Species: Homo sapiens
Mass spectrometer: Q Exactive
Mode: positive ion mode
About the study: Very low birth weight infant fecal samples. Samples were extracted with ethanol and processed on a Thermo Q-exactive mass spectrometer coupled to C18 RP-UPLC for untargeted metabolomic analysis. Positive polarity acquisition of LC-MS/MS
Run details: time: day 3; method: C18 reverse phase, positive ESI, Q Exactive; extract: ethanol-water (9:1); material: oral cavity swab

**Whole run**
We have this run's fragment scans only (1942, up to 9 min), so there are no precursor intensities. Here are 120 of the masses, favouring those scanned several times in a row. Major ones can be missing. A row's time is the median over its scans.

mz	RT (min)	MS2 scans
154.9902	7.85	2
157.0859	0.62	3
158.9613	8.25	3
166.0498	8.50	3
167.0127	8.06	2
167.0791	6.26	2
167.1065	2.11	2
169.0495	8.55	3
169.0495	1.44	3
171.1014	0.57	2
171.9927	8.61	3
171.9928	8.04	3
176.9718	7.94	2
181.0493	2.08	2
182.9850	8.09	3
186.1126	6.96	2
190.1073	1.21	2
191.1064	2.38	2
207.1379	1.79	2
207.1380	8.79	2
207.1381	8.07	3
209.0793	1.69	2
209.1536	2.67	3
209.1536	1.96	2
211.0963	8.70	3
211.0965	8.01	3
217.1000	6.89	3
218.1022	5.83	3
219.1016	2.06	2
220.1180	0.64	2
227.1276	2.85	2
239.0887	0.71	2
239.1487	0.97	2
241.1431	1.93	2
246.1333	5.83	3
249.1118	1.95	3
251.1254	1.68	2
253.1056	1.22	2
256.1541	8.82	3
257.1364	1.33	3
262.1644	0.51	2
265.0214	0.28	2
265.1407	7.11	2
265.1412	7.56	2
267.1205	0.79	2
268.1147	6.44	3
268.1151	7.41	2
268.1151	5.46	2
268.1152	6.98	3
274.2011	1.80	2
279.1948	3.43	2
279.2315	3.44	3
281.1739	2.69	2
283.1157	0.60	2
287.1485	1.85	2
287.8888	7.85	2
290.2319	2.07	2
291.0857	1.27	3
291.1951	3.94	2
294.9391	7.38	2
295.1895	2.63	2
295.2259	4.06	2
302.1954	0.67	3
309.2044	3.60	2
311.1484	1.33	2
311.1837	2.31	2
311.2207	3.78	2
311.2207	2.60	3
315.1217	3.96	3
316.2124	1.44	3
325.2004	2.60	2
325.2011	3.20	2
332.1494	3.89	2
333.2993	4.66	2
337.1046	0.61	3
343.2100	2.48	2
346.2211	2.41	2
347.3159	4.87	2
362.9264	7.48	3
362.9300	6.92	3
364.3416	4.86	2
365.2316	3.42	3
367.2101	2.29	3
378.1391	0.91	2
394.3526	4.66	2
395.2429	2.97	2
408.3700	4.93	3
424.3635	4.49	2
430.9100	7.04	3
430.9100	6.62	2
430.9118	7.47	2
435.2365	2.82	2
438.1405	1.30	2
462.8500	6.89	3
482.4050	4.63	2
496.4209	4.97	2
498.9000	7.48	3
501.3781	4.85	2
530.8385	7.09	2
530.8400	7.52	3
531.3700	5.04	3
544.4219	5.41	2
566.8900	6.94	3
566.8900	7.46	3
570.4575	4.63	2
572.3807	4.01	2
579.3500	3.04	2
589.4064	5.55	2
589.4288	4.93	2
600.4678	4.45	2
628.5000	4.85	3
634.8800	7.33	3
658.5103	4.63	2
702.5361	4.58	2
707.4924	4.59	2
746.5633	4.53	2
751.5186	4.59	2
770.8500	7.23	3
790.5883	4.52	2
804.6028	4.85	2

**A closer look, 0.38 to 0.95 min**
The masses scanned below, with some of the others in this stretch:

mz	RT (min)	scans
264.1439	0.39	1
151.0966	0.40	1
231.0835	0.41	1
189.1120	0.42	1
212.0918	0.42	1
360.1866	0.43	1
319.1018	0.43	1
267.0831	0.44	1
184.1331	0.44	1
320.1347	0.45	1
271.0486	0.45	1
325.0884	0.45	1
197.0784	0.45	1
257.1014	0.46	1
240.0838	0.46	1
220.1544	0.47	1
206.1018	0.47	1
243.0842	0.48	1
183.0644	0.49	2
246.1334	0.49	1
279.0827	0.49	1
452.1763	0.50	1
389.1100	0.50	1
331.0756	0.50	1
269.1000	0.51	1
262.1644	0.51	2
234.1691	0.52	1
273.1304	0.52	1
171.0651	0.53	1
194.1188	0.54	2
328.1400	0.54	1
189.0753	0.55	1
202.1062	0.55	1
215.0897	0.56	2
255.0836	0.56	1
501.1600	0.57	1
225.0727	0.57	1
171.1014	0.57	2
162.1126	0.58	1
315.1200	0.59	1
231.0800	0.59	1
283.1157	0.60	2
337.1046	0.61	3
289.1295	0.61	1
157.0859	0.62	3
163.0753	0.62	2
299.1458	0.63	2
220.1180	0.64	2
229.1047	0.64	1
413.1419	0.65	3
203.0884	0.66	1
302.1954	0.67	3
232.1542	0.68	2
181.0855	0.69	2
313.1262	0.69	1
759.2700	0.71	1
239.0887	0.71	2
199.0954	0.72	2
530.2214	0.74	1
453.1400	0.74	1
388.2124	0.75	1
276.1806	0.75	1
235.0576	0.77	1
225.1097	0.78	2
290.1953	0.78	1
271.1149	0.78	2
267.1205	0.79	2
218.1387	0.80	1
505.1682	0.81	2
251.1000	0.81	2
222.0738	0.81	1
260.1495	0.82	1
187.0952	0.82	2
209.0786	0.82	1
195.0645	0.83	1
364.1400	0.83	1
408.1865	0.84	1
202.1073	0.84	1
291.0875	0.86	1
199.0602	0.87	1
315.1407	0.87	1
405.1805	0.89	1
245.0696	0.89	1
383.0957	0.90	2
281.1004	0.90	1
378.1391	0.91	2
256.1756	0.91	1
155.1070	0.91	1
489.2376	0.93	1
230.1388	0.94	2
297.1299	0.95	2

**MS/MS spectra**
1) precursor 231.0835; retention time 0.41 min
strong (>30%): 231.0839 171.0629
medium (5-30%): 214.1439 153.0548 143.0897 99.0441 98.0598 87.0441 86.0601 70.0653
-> Losses from the precursor: C2H4O2 to 171.0629. Fragments with one fitting formula: 87.0441 C4H7O2+, 86.0601 C4H8NO+, 70.0653 C4H8N+.

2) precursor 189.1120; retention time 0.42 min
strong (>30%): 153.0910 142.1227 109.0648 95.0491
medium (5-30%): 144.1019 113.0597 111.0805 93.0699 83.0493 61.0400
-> Ion C9H17O4+, likely [M+H]+ of C9H16O4; structure open. (p = 0.80).
Fragment ions: m/z 153.0910 C9H13O2+ (2 H2O lost); m/z 113.0597 C6H9O2+ (C3H8O2 lost); m/z 111.0805 C7H11O+ (C2H6O3 lost); m/z 109.0648 C7H9O+; m/z 95.0491 C6H7O+; m/z 93.0699 C7H9+; m/z 83.0493 C5H7O+

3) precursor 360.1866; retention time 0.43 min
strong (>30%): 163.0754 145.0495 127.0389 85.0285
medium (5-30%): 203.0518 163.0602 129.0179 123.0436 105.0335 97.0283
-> Ion C13H30NO10+, likely [M+NH4]+ of C13H26O10; structure open. This scan alone may not settle the call. (p = 0.71).
Fragment ions: m/z 163.0754 C10H11O2+; m/z 163.0602 C6H11O5+; m/z 145.0495 C6H9O4+; m/z 129.0179 C5H5O4+; m/z 127.0389 C6H7O3+; m/z 123.0436 C7H7O2+; m/z 105.0335 C7H5O+; m/z 97.0283 C5H5O2+; m/z 85.0285 C4H5O2+

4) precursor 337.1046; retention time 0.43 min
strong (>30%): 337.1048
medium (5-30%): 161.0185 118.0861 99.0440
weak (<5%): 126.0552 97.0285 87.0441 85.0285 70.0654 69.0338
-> Fragments with one fitting formula: 126.0552 C6H8NO2+, 118.0861 C5H12NO2+, 99.0440 C5H7O2+, 97.0285 C5H5O2+, 87.0441 C4H7O2+, 85.0285 C4H5O2+, 70.0654 C4H8N+, 69.0338 C4H5O+.

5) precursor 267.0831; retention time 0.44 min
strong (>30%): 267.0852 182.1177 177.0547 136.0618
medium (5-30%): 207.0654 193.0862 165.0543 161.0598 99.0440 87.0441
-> Tentative composition C11H16NaO6+. This scan alone may not settle the call. (p = 0.72).
Fragment ions: m/z 267.0852 precursor; m/z 207.0654 C11H11O4+; m/z 193.0862 C11H13O3+; m/z 177.0547 C10H9O3+; m/z 165.0543 C9H9O3+; m/z 161.0598 C10H9O2+; m/z 99.0440 C5H7O2+; m/z 87.0441 C4H7O2+

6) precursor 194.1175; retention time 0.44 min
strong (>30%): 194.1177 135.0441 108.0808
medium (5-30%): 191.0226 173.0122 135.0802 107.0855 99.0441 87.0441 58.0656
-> Composition C11H16NO2+; not identified further. (p = 0.99).
Fragment ions: m/z 194.1177 precursor; m/z 135.0441 C8H7O2+ (C3H9N lost); m/z 108.0808 C7H10N+ (C4H6O2 lost); m/z 107.0855 C8H11+ (C3H5NO2 lost); m/z 99.0441 C5H7O2+ (C6H9N lost); m/z 87.0441 C4H7O2+; m/z 58.0656 C3H8N+

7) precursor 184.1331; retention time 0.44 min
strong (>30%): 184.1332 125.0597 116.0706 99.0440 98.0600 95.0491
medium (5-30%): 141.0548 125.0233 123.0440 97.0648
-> Ion C10H18NO2+, likely [M+H]+ of C10H17NO2; structure open. (p = 0.89).
Fragment ions: m/z 184.1332 precursor; m/z 125.0597 C7H9O2+ (C3H9N lost); m/z 116.0706 C5H10NO2+ (C5H8 lost); m/z 99.0440 C5H7O2+ (C5H11N lost); m/z 98.0600 C5H8NO+ (C5H10O lost); m/z 97.0648 C6H9O+ (C4H9NO lost); m/z 95.0491 C6H7O+ (C4H11NO lost)

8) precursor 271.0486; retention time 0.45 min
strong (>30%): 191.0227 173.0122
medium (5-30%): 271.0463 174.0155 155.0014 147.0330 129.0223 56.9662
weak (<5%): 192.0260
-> Likely metal adduct ion. (p = 0.67)

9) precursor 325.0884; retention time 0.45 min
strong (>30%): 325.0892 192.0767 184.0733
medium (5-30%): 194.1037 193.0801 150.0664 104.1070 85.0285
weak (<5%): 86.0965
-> Fragments with one fitting formula: 104.1070 C5H14NO+, 85.0285 C4H5O2+.

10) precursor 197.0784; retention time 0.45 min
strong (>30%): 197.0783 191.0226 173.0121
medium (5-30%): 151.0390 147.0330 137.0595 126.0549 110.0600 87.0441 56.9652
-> Tentative composition C8H14NaO4+. This scan alone may not settle the call.

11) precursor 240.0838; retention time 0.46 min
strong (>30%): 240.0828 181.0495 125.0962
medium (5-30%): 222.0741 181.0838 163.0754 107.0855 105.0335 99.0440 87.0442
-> Ion C9H15NNaO5+, likely [M+Na]+ of C9H15NO5; structure open. Another ion of the same compound would help confirm this. (p = 0.80).
Fragment ions: m/z 240.0828 precursor; m/z 222.0741 C9H13NNaO4+ (H2O lost); m/z 181.0838 C8H14NaO3+ (CHNO2 lost); m/z 181.0495 C9H9O4+; m/z 107.0855 C8H11+; m/z 105.0335 C7H5O+; m/z 99.0440 C5H7O2+; m/z 87.0442 C4H7O2+

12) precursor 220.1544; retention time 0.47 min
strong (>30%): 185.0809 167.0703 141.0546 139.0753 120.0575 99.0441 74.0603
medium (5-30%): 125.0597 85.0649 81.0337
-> Fragments with one fitting formula: 85.0649 C5H9O+, 74.0603 C3H8NO+.

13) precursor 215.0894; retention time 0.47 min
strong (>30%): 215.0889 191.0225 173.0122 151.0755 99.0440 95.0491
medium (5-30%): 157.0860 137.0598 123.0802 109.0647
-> Fragments with one fitting formula: 99.0440 C5H7O2+, 95.0491 C6H7O+.

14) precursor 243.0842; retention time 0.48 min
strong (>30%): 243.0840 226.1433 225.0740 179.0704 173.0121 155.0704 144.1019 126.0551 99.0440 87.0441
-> Losses from the precursor: H2O to 225.0740. Fragments with one fitting formula: 126.0551 C6H8NO2+, 87.0441 C4H7O2+.

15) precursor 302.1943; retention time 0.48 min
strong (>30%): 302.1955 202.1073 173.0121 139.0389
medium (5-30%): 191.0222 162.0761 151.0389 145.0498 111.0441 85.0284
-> Tentative composition C15H28NO5+. This scan alone may not settle the call. (p = 0.76).
Fragment ions: m/z 302.1955 precursor; m/z 202.1073 C9H16NO4+; m/z 162.0761 C6H12NO4+; m/z 151.0389 C8H7O3+; m/z 145.0498 C6H9O4+; m/z 139.0389 C7H7O3+; m/z 111.0441 C6H7O2+; m/z 85.0284 C4H5O2+
Possible structures for C15H27NO5 [M+H]+ (probability): CC1(C)CC(OC(=O)CCC(=O)O)CC(C)(C)N1CCO (0.50); other (0.50)

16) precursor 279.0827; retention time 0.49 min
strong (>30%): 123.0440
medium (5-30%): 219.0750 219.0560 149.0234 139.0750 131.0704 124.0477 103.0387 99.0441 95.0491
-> Fragments with one fitting formula: 131.0704 C6H11O3+, 123.0440 C7H7O2+, 103.0387 C4H7O3+, 99.0441 C5H7O2+, 95.0491 C6H7O+. Formula candidates: C10H19N2O3S2+ 0.14; C9H15N2O8+ 0.09.

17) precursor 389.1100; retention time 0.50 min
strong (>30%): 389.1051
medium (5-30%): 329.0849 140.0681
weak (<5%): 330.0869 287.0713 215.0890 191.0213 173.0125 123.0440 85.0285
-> Fragments with one fitting formula: 123.0440 C7H7O2+, 85.0285 C4H5O2+.

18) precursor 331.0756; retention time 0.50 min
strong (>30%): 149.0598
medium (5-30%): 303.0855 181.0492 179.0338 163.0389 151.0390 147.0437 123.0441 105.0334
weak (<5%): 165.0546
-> Fragments with one fitting formula: 123.0441 C7H7O2+. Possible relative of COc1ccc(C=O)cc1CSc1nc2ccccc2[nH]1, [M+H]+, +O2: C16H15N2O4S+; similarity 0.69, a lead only.

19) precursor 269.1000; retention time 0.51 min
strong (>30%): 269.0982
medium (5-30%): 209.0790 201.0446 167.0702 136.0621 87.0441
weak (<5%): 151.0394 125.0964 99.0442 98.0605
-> Losses from the precursor: C2H4O2 to 209.0790. Fragments with one fitting formula: 99.0442 C5H7O2+, 98.0605 C5H8NO+, 87.0441 C4H7O2+.

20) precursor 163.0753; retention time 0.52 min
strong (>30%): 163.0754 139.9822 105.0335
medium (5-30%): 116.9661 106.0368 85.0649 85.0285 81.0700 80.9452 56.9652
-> Composition C10H11O2+; not identified further. (p = 0.95).
Fragment ions: m/z 163.0754 precursor; m/z 105.0335 C7H5O+ (C3H6O lost); m/z 85.0285 C4H5O2+ (C6H6 lost); m/z 81.0700 C6H9+ (C4H2O2 lost)
Possible structures for C10H10O2 [M+H]+ (probability): Benzoylacetone, CC(=O)CC(=O)c1ccccc1 (0.14); Allyl benzoate, C=CCOC(=O)c1ccccc1 (0.03); other (0.83)

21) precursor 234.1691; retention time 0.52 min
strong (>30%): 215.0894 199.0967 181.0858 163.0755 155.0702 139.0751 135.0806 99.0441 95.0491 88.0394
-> Tentative composition C11H24NO4+. (p = 0.79).
Fragment ions: m/z 139.0751 C8H11O2+; m/z 99.0441 C5H7O2+; m/z 95.0491 C6H7O+

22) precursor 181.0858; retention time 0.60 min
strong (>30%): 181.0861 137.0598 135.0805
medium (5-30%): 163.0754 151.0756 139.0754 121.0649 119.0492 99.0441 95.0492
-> Composition C10H13O3+; not identified further. (p = 1.00).
Fragment ions: m/z 181.0861 precursor; m/z 163.0754 C10H11O2+ (H2O lost); m/z 151.0756 C9H11O2+ (CH2O lost); m/z 139.0754 C8H11O2+ (C2H2O lost); m/z 137.0598 C8H9O2+ (C2H4O lost); m/z 121.0649 C8H9O+ (C2H4O2 lost); m/z 119.0492 C8H7O+ (C2H6O2 lost); m/z 99.0441 C5H7O2+ (C5H6O lost); m/z 95.0492 C6H7O+ (C4H6O2 lost)

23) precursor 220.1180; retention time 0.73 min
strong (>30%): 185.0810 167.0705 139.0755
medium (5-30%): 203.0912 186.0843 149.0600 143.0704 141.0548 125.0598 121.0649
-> Composition C9H18NO5+; not identified further. (p = 1.00).
Fragment ions: m/z 203.0912 C9H15O5+ (NH3 lost); m/z 185.0810 C9H13O4+ (H2O + NH3 lost); m/z 167.0705 C9H11O3+ (2 H2O + NH3 lost); m/z 149.0600 C9H9O2+; m/z 143.0704 C7H11O3+ (C2H7NO2 lost); m/z 141.0548 C7H9O3+; m/z 139.0755 C8H11O2+; m/z 125.0598 C7H9O2+; m/z 121.0649 C8H9O+

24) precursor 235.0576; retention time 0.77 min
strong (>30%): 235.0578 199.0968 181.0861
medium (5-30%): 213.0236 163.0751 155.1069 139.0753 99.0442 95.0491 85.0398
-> Composition C10H12NaO5+; not identified further. Another ion of the same compound would help confirm this.

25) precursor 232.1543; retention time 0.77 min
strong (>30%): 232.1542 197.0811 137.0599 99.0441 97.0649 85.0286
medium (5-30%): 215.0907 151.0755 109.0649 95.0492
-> Lipid: CAR 4:0 (C11H21NO4, [M+H]+).
Fragment ions: m/z 232.1542 precursor; m/z 151.0755 C9H11O2+; m/z 137.0599 C8H9O2+; m/z 109.0649 C7H9O+; m/z 99.0441 C5H7O2+; m/z 97.0649 C6H9O+; m/z 95.0492 C6H7O+; m/z 85.0286 C4H5O2+

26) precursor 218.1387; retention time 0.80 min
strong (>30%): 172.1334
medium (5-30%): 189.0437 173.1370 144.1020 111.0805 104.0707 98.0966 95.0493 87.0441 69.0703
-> Composition C10H20NO4+; not identified further. (p = 1.00). Class: Carboxylic acids and derivatives.
Fragment ions: m/z 172.1334 C9H18NO2+ (CH2O2 lost); m/z 144.1020 C7H14NO2+ (C3H6O2 lost); m/z 111.0805 C7H11O+; m/z 104.0707 C4H10NO2+; m/z 98.0966 C6H12N+; m/z 95.0493 C6H7O+; m/z 87.0441 C4H7O2+; m/z 69.0703 C5H9+

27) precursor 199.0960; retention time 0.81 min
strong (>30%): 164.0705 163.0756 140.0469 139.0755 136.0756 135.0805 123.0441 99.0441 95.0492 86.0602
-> Ion C10H15O4+, likely [M+H]+ of C10H14O4; structure open. (p = 0.95).
Fragment ions: m/z 163.0756 C10H11O2+ (2 H2O lost); m/z 140.0469 C7H8O3+•; m/z 139.0755 C8H11O2+ (C2H4O2 lost); m/z 123.0441 C7H7O2+ (C3H8O2 lost); m/z 99.0441 C5H7O2+; m/z 95.0492 C6H7O+

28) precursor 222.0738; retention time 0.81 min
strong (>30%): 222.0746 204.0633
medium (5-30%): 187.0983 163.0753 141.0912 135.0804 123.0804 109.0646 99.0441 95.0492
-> Ion C9H13NNaO4+, likely [M+Na]+ of C9H13NO4; structure open. This scan alone may not settle the call. (p = 0.73).
Fragment ions: m/z 222.0746 precursor; m/z 204.0633 C9H11NNaO3+ (H2O lost); m/z 141.0912 C8H13O2+ (CNNaO2 lost); m/z 109.0646 C7H9O+; m/z 99.0441 C5H7O2+; m/z 95.0492 C6H7O+

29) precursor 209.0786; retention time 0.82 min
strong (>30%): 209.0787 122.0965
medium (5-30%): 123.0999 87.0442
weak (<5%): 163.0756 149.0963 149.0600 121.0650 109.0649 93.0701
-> Composition C9H14NaO4+; not identified further. Another ion of the same compound would help confirm this.

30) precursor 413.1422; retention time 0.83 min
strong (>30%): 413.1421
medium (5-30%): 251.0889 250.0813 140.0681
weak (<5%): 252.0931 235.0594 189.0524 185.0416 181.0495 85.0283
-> Ion C17H26NaO10+, likely [M+Na]+ of C17H26O10; structure open. (p = 0.99).
Fragment ions: m/z 413.1421 precursor; m/z 251.0889 C11H16NaO5+; m/z 250.0813 C11H15NaO5+•; m/z 189.0524 C9H10NaO3+; m/z 185.0416 C6H10NaO5+; m/z 181.0495 C9H9O4+; m/z 85.0283 C4H5O2+
Possible structures for C17H26O10 [M+Na]+ (probability): COc1cc(CC(O)CO)cc(OC)c1OC1OC(CO)C(O)C(O)C1O (0.48); other (0.52)

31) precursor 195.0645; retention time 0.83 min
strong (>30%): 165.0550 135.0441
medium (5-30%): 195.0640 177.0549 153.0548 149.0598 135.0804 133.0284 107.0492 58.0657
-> Ion C10H11O4+, likely [M+H]+ of C10H10O4; structure open. (p = 0.79).
Fragment ions: m/z 195.0640 precursor; m/z 177.0549 C10H9O3+ (H2O lost); m/z 165.0550 C9H9O3+ (CH2O lost); m/z 153.0548 C8H9O3+ (C2H2O lost); m/z 149.0598 C9H9O2+ (CH2O2 lost); m/z 135.0441 C8H7O2+ (C2H4O2 lost); m/z 133.0284 C8H5O2+ (C2H6O2 lost); m/z 107.0492 C7H7O+ (C3H4O3 lost)

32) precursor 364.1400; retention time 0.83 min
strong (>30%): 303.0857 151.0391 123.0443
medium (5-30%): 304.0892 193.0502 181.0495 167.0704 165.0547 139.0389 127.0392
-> Tentative composition C18H22NO7+. (p = 0.53).
Fragment ions: m/z 303.0857 C16H15O6+ (C2H7NO lost); m/z 193.0502 C10H9O4+; m/z 181.0495 C9H9O4+; m/z 167.0704 C9H11O3+; m/z 165.0547 C9H9O3+; m/z 151.0391 C8H7O3+; m/z 139.0389 C7H7O3+; m/z 127.0392 C6H7O3+; m/z 123.0443 C7H7O2+

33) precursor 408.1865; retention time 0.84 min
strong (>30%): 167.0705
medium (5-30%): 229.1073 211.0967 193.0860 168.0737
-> [M+NH4]+ of C17H26O10; a weak lead is COc1cc(CC(O)CO)cc(OC)c1OC1OC(CO)C(O)C(O)C1O or something close to it. (p = 0.53).
Fragment ions: m/z 229.1073 C11H17O5+; m/z 211.0967 C11H15O4+; m/z 193.0860 C11H13O3+; m/z 167.0705 C9H11O3+

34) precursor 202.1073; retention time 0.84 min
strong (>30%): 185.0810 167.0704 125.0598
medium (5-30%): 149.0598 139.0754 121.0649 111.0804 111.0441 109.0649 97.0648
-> Composition C9H16NO4+; not identified further. (p = 1.00).
Fragment ions: m/z 185.0810 C9H13O4+ (NH3 lost); m/z 167.0704 C9H11O3+ (H2O + NH3 lost); m/z 149.0598 C9H9O2+ (2 H2O + NH3 lost); m/z 139.0754 C8H11O2+ (CH5NO2 lost); m/z 125.0598 C7H9O2+ (C2H7NO2 lost); m/z 121.0649 C8H9O+; m/z 111.0804 C7H11O+ (C2H5NO3 lost); m/z 111.0441 C6H7O2+ (C3H9NO2 lost); m/z 109.0649 C7H9O+ (C2H7NO3 lost); m/z 97.0648 C6H9O+

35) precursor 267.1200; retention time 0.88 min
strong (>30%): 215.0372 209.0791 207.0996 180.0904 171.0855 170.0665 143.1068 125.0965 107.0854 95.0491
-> Losses from the precursor: C2H4O2 to 207.0996. Fragments with one fitting formula: 143.1068 C8H15O2+, 107.0854 C8H11+.

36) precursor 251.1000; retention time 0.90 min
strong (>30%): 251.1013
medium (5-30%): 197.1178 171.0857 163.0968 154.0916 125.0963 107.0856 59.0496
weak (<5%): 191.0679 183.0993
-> Ion C10H16N2NaO4+, likely [M+Na]+ of C10H16N2O4; structure open. Another ion of the same compound would help confirm this. (p = 0.74).
Fragment ions: m/z 251.1013 precursor; m/z 191.0679 C9H12NaO3+ (CH4N2O lost); m/z 183.0993 C8H16NaO3+ (C2N2O lost); m/z 163.0968 C7H15O4+ (C3HN2Na lost); m/z 107.0856 C8H11+; m/z 59.0496 C3H7O+

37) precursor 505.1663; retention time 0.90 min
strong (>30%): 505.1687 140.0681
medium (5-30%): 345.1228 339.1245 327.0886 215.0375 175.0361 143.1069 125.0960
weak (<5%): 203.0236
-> Ion C23H30NaO11+, likely [M+Na]+ of C23H30O11; structure open. This scan alone may not settle the call. (p = 0.78).
Fragment ions: m/z 505.1687 precursor; m/z 327.0886 C9H20NaO11+; m/z 175.0361 C8H8NaO3+; m/z 143.1069 C8H15O2+
Possible structures for C23H30O11 [M+Na]+ (probability): COc1cc(C(CO)C(O)c2ccc(OC3OC(CO)C(O)C(O)C3O)c(OC)c2)ccc1O (0.12); other (0.88)

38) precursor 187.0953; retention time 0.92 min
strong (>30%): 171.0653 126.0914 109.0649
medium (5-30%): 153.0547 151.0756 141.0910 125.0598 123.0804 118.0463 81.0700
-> Ion C9H15O4+, likely [M+H]+ of C9H14O4; structure open. (p = 0.92).
Fragment ions: m/z 171.0653 C8H11O4+ (CH4 lost); m/z 153.0547 C8H9O3+; m/z 151.0756 C9H11O2+ (2 H2O lost); m/z 141.0910 C8H13O2+ (CH2O2 lost); m/z 125.0598 C7H9O2+ (C2H6O2 lost); m/z 109.0649 C7H9O+ (C2H6O3 lost); m/z 81.0700 C6H9+

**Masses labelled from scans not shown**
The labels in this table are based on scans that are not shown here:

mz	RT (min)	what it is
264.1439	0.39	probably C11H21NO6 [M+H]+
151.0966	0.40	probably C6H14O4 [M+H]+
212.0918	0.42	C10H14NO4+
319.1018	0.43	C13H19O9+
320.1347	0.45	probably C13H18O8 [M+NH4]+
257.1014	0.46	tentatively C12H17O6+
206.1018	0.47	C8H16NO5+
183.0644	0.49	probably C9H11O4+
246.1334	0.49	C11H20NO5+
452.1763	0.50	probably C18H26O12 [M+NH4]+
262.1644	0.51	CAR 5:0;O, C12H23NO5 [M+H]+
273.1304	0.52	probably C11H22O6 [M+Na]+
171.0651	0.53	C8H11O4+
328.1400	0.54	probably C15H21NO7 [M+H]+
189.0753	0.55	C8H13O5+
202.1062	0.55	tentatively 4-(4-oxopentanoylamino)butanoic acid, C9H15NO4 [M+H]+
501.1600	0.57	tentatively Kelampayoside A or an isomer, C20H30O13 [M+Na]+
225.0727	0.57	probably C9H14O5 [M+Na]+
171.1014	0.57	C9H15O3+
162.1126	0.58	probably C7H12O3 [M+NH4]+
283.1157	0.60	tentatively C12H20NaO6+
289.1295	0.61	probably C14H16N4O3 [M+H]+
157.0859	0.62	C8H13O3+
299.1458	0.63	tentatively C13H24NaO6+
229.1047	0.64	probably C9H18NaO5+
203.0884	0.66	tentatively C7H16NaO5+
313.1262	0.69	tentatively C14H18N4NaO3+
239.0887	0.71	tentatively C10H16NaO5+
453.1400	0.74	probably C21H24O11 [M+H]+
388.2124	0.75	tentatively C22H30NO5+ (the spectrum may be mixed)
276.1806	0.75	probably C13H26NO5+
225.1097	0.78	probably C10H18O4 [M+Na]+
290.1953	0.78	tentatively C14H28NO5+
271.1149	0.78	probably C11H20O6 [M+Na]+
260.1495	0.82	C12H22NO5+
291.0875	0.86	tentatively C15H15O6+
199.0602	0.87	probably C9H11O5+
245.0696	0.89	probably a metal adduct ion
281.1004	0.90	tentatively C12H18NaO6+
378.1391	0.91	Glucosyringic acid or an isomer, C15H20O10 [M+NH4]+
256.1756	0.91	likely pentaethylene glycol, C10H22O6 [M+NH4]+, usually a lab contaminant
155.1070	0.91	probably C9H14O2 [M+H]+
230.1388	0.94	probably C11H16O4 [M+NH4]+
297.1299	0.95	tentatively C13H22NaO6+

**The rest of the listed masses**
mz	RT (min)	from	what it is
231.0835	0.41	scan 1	unassigned
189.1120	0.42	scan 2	probably C9H16O4 [M+H]+
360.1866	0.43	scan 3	probably C13H26O10 [M+NH4]+
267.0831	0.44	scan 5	tentatively C11H16NaO6+
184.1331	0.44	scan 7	probably C10H17NO2 [M+H]+
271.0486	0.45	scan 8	probably a metal adduct ion
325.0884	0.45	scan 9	unassigned
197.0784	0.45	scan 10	tentatively C8H14NaO4+
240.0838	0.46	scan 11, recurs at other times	probably C9H15NO5 [M+Na]+ (perhaps background, or a peak's tail)
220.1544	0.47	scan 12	unassigned
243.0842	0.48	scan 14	unassigned
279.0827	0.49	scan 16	unassigned
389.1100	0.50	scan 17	unassigned
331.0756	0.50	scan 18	unassigned
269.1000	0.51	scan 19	unassigned
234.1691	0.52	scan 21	tentatively C11H24NO4+
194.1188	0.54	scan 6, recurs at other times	C11H16NO2+ (perhaps background, or a peak's tail)
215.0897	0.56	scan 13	unassigned
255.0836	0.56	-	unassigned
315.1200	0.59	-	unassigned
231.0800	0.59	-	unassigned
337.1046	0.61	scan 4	unassigned
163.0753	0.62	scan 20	C10H11O2+
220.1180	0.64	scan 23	C9H18NO5+
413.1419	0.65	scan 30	probably C17H26O10 [M+Na]+
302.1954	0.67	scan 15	tentatively C15H28NO5+
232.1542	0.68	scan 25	CAR 4:0, C11H21NO4 [M+H]+
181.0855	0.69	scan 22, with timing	probably [M+H-H2O]+ of the molecule that gives 199.0954 (C10H14O4)
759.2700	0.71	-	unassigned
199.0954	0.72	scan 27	probably C10H14O4 [M+H]+
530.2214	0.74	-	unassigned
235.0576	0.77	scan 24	probably C10H12NaO5+
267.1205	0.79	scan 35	unassigned
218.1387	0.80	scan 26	C10H20NO4+
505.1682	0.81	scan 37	probably C23H30O11 [M+Na]+
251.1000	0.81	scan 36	probably C10H16N2O4 [M+Na]+
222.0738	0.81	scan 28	probably C9H13NO4 [M+Na]+
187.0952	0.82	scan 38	probably C9H14O4 [M+H]+
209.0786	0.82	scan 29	probably C9H14NaO4+
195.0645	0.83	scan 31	probably C10H10O4 [M+H]+
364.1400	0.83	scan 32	tentatively C18H22NO7+
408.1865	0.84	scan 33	tentatively COc1cc(CC(O)CO)cc(OC)c1OC1OC(CO)C(O)C(O)C1O or an isomer, C17H26O10 [M+NH4]+
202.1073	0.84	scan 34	C9H16NO4+
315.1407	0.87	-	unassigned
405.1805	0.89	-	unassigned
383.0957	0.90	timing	probably [M+Na]+ of the molecule that gives 378.1391 (Glucosyringic acid or an isomer)
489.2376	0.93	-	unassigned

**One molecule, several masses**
- At 0.72 min, 2 masses probably come from one molecule, C10H14O4: 199.0954 [M+H]+ and 181.0855 [M+H-H2O]+.
- At 0.91 min, 2 masses probably come from one molecule, Glucosyringic acid or an isomer (C15H20O10): 378.1391 [M+NH4]+ and 383.0957 [M+Na]+.